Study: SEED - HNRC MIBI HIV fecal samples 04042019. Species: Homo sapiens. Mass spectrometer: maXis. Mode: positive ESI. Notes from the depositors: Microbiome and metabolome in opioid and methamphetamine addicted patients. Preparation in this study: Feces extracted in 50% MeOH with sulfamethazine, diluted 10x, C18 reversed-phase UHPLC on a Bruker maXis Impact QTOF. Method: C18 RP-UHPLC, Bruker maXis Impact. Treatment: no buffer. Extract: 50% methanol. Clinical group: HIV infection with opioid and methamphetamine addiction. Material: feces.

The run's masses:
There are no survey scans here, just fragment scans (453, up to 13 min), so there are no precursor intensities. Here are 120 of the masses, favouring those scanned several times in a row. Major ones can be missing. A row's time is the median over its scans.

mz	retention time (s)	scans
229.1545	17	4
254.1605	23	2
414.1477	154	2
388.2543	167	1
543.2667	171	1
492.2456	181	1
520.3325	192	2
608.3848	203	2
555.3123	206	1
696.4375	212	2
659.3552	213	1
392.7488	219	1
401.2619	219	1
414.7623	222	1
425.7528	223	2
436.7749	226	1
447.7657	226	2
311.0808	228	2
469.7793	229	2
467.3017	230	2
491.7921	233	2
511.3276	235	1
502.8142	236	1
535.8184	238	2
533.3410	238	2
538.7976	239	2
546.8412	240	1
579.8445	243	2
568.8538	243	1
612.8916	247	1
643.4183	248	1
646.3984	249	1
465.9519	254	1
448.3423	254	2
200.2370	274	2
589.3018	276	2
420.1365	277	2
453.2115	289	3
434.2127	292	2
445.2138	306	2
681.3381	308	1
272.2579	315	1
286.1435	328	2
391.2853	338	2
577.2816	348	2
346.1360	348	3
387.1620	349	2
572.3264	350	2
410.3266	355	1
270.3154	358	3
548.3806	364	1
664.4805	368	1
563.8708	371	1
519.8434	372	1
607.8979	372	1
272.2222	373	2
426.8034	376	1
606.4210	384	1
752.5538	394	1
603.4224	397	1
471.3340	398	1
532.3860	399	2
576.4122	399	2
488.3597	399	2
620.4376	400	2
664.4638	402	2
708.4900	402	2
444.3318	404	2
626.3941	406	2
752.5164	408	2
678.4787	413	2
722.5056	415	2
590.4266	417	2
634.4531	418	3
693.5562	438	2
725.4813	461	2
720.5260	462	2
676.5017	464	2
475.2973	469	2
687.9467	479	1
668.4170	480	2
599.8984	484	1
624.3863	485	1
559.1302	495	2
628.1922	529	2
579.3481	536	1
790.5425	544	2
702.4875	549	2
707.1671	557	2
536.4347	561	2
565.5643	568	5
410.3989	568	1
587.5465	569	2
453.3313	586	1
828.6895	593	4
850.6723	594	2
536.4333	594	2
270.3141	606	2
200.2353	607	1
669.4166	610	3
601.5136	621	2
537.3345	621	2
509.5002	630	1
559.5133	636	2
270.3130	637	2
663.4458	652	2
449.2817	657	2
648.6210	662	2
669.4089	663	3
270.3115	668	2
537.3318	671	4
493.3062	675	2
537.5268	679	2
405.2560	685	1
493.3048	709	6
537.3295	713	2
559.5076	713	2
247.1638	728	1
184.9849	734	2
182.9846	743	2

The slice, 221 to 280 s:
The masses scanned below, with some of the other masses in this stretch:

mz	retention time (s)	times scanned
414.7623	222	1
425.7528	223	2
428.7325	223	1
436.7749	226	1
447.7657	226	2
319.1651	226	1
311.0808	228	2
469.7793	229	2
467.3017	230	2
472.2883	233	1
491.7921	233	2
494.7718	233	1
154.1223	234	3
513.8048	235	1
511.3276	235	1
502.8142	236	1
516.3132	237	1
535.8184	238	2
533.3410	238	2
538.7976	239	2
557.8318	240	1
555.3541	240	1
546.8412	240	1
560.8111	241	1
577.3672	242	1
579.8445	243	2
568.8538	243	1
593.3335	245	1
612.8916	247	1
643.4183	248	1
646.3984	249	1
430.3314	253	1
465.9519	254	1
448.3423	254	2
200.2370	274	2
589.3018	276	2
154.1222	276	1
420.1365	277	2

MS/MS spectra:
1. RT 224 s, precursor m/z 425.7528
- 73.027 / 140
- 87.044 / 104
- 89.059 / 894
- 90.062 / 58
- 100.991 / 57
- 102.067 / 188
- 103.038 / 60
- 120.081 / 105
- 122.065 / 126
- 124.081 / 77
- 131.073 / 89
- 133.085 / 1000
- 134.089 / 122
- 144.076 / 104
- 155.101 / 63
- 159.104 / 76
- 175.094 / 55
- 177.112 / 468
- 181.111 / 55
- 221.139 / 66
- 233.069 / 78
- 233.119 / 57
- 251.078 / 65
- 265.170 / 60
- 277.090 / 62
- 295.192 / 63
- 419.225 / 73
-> Small ions: 144.076 C5H10N3O2+, 103.038 C4H7O3+, 89.059 C4H9O2+, 87.044 C4H7O2+. Commonly read as 89.059 (polyethylene glycol unit), though other structures fit. No formula scored well. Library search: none.

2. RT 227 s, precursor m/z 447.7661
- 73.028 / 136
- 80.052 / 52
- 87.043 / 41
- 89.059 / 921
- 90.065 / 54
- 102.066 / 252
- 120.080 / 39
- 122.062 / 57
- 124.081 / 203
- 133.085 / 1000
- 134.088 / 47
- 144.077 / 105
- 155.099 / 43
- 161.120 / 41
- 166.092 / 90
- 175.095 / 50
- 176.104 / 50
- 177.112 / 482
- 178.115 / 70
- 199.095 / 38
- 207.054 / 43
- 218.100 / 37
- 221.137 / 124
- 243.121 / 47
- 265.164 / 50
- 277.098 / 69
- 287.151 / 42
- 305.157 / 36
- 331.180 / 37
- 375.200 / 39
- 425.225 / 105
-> Small ions: 89.059 C4H9O2+, 73.028 C3H5O2+. Commonly read as 89.059 (polyethylene glycol unit), though other structures fit. No formula scored well. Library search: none.

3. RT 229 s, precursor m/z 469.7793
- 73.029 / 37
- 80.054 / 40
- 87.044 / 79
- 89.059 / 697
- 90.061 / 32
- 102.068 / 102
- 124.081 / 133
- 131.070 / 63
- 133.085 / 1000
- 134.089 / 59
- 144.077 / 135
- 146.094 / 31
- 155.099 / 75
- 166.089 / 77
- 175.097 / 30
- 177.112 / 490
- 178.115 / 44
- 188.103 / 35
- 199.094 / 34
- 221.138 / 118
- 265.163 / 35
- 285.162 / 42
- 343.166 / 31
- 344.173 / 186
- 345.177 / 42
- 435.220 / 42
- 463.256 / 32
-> Small ions: 131.070 C6H11O3+, 89.059 C4H9O2+, 87.044 C4H7O2+. Commonly read as 89.059 (polyethylene glycol unit), though other structures fit. No formula scored well. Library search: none.

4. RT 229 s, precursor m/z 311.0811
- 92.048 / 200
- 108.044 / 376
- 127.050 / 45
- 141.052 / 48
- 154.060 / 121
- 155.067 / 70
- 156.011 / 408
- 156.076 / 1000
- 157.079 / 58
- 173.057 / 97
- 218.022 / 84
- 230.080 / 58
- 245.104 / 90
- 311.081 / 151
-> [M+H]+ of C12H14N4O4S, probably Sulfadimethoxine, COc1cc(NS(=O)(=O)c2ccc(N)cc2)nc(OC)n1. (p = 0.79). Class: Benzene and substituted derivatives.
Peaks:
- 92.048 C6H6N+
- 108.044 C6H6NO+
- 127.050 C5H7N2O2+ (loss of C7H8N2O2S)
- 154.060 C6H8N3O2+ (loss of C6H7NO2S)
- 156.011 C6H6NO2S+ (loss of C6H9N3O2)
- 156.076 C6H10N3O2+ (loss of C6H5NO2S)
- 218.022 C6H8N3O4S+ (loss of C6H7N)
- 311.081 C12H15N4O4S+ (precursor)
Ranked candidates for C12H14N4O4S [M+H]+:
- Sulfadimethoxine, COc1cc(NS(=O)(=O)c2ccc(N)cc2)nc(OC)n1: 0.79
- sulphamoprine, COc1cc(OC)nc(NS(=O)(=O)c2ccc(N)cc2)n1: 0.09
- Sulfadoxine, COc1ncnc(NS(=O)(=O)c2ccc(N)cc2)c1OC: 0.05
- none of these: 0.07

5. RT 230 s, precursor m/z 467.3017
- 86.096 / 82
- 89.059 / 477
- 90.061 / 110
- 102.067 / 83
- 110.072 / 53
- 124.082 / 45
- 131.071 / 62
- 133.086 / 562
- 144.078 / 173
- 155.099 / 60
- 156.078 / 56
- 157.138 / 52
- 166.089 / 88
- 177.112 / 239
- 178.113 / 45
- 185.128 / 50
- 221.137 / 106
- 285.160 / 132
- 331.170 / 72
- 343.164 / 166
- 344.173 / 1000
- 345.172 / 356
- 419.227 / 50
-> Small ions: 133.086 C6H13O3+, 89.059 C4H9O2+, 86.096 C5H12N+. Commonly read as 133.086 (polyethylene glycol unit), 89.059 (polyethylene glycol unit), though other structures fit. No formula scored well. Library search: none.

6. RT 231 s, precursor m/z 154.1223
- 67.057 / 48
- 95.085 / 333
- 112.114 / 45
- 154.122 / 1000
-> Composition C9H16NO+; not identified further. (p = 1.00).
Peaks:
- 95.085 C7H11+ (loss of C2H5NO)
- 154.122 C9H16NO+ (precursor)

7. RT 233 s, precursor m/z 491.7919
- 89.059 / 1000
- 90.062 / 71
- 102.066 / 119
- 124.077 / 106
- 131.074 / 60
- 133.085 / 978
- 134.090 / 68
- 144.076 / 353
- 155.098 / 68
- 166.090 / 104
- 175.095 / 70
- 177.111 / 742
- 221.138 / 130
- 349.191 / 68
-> Small ions: 144.076 C5H10N3O2+, 89.059 C4H9O2+. Commonly read as 89.059 (polyethylene glycol unit), though other structures fit. No formula scored well. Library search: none.

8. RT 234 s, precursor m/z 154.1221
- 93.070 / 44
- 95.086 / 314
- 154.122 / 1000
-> Composition C9H16NO+; not identified further. (p = 1.00).
Peaks:
- 93.070 C7H9+ (loss of C2H7NO)
- 95.086 C7H11+ (loss of C2H5NO)
- 154.122 C9H16NO+ (precursor)

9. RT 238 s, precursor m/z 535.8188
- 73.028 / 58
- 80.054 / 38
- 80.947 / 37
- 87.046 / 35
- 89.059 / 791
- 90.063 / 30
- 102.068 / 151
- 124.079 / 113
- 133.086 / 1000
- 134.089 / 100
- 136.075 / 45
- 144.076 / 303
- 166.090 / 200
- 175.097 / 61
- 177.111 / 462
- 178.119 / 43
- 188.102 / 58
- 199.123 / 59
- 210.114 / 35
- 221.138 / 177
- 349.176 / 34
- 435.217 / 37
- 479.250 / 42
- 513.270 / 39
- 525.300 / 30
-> Small ions: 144.076 C5H10N3O2+, 133.086 C6H13O3+, 89.059 C4H9O2+, 73.028 C3H5O2+. Commonly read as 133.086 (polyethylene glycol unit), 89.059 (polyethylene glycol unit), though other structures fit. No formula scored well. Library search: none.

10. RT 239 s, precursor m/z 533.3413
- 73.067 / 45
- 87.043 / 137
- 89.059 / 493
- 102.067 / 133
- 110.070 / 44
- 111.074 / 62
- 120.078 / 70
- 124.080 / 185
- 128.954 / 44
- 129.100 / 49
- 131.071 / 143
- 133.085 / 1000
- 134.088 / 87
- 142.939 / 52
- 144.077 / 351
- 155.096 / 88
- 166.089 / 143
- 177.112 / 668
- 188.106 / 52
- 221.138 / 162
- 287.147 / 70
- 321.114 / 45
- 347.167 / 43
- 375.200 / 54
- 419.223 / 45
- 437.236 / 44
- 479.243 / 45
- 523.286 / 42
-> Small ions: 89.059 C4H9O2+, 87.043 C4H7O2+. Commonly read as 89.059 (polyethylene glycol unit), though other structures fit. No formula scored well. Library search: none.

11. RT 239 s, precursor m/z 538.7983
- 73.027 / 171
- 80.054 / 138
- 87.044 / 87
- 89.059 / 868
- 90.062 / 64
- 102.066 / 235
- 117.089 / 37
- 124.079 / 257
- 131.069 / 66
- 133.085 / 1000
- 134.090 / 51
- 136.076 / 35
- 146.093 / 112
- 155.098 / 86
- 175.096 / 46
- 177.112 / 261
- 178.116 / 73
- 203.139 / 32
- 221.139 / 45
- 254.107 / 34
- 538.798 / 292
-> Small ions: 89.059 C4H9O2+, 87.044 C4H7O2+. Commonly read as 89.059 (polyethylene glycol unit), though other structures fit. No formula scored well. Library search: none.

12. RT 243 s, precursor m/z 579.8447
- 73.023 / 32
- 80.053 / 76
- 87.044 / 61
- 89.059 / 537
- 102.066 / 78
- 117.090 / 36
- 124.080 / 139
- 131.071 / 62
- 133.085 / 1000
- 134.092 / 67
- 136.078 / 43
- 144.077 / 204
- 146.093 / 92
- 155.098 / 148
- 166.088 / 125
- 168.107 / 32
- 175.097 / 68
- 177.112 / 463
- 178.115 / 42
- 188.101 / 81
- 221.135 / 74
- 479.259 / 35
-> Small ions: 102.066 C3H8N3O+, 89.059 C4H9O2+, 87.044 C4H7O2+. Commonly read as 89.059 (polyethylene glycol unit), though other structures fit. No formula scored well. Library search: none.

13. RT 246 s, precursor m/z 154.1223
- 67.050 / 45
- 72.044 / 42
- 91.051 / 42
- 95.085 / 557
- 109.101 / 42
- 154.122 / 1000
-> Composition C9H16NO+; not identified further. (p = 1.00).
Peaks:
- 72.044 C3H6NO+ (loss of C6H10)
- 95.085 C7H11+ (loss of C2H5NO)
- 109.101 C8H13+ (loss of CH3NO)
- 154.122 C9H16NO+ (precursor)

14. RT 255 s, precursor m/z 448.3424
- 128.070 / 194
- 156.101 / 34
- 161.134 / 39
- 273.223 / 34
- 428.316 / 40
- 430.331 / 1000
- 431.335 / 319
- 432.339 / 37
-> Composition C27H46NO4+; not identified further. (p = 1.00). Class: Steroids and steroid derivatives.
Peaks:
- 128.070 C6H10NO2+
- 430.331 C27H44NO3+ (loss of H2O)

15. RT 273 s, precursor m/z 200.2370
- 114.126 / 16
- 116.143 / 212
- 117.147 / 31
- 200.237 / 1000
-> Composition C13H30N+; not identified further. (p = 1.00). Class: Organonitrogen compounds.
Peaks:
- 116.143 C7H18N+ (loss of C6H12)
- 200.237 C13H30N+ (precursor)

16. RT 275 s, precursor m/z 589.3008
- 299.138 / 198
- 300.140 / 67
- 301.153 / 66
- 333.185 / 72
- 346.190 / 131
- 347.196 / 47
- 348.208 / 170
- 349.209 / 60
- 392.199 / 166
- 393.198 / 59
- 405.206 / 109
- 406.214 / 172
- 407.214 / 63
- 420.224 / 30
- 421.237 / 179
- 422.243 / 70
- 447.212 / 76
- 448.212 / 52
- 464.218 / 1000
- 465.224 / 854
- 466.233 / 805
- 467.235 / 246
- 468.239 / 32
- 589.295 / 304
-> Likely formula C33H40N4O6 ([M+H]+, ion C33H41N4O6+). (p = 0.87). Class: Tetrapyrroles and derivatives.
Peaks:
- 299.138 C17H19N2O3+
- 301.153 C17H21N2O3+
- 333.185 C23H25O2+
- 346.190 C22H24N3O+
- 392.199 C28H26NO+ (loss of C5H15N3O5)
- 405.206 C26H29O4+ (loss of C7H12N4O2)
- 406.214 C29H28NO+ (loss of C4H13N3O5)
- 465.224 C28H33O6+ (loss of C5H8N4)
- 466.233 C26H32N3O5+ (loss of C7H9NO)
- 589.295 C33H41N4O6+ (precursor)
Ranked candidates for C33H40N4O6 [M+H]+:
- CC=C1C(=CC2=NC(=Cc3[nH]c(CC4NC(=O)C(CC)=C4C)c(C)c3CCC(=O)O)C(CCC(=O)O)=C2C)NC(=O)C1C (in silico): 0.13
- none of these: 0.87

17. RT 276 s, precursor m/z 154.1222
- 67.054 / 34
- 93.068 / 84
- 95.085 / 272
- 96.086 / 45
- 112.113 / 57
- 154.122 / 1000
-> Small ions: 95.085 C7H11+, 67.054 C5H7+. No formula scored well. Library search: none.

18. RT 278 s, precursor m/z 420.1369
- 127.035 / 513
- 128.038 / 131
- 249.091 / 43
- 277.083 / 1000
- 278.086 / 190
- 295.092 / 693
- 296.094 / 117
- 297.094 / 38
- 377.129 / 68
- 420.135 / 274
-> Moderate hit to Dolutegravir, CC1CCOC2Cn3cc(C(=O)NCc4ccc(F)cc4F)c(=O)c(O)c3C(=O)N12; C20H19F2N3O5 as [M+H]+. The formula is firmer than the structure. Compound class: Pyridines and derivatives.
Peaks:
- 277.083 C19H11F2+
- 295.092 C19H13F2O+ (loss of CH7N3O4)
- 377.129 C19H19F2N2O4+ (loss of HNCO)
- 420.135 C20H20F2N3O5+ (precursor)

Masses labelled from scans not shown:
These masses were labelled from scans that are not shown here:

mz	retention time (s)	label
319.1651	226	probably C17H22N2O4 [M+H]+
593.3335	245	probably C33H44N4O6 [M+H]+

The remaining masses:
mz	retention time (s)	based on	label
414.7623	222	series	probably a PEG-type polymer or detergent, one of a series with steps of C2H4O
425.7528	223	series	probably a PEG-type polymer or detergent, one of a series with steps of C2H4O
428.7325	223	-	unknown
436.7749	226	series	probably a PEG-type polymer or detergent, one of a series with steps of C2H4O
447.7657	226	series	probably a PEG-type polymer or detergent, one of a series with steps of C2H4O
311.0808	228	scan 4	likely Sulfadimethoxine, C12H14N4O4S [M+H]+, often an added standard
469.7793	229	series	probably a PEG-type polymer or detergent, one of a series with steps of C2H4O
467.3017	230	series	probably a PEG-type polymer or detergent, one of a series with steps of C2H4O
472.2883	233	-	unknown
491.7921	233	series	probably a PEG-type polymer or detergent, one of a series with steps of C2H4O
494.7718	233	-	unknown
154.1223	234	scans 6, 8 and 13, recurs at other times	C9H16NO+ (perhaps background, or a peak's tail)
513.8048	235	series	probably a PEG-type polymer or detergent, one of a series with steps of C2H4O
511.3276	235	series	probably a PEG-type polymer or detergent, one of a series with steps of C2H4O
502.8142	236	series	probably a PEG-type polymer or detergent, one of a series with steps of C2H4O
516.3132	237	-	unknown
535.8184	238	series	probably a PEG-type polymer or detergent, one of a series with steps of C2H4O
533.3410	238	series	probably a PEG-type polymer or detergent, one of a series with steps of C2H4O
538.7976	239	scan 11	unknown
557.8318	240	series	probably a PEG-type polymer or detergent, one of a series with steps of C2H4O
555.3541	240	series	probably a PEG-type polymer or detergent, one of a series with steps of C2H4O
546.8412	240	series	probably a PEG-type polymer or detergent, one of a series with steps of C2H4O
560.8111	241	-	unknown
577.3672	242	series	probably a PEG-type polymer or detergent, one of a series with steps of C2H4O
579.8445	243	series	probably a PEG-type polymer or detergent, one of a series with steps of C2H4O
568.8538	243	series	probably a PEG-type polymer or detergent, one of a series with steps of C2H4O
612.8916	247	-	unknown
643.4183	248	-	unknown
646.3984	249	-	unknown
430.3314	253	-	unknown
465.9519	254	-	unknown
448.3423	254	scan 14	C27H46NO4+
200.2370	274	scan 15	C13H30N+
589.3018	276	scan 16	probably C33H40N4O6 [M+H]+
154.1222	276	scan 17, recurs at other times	unknown (perhaps background, or a peak's tail)
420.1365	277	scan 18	tentatively Dolutegravir or an isomer, C20H19F2N3O5 [M+H]+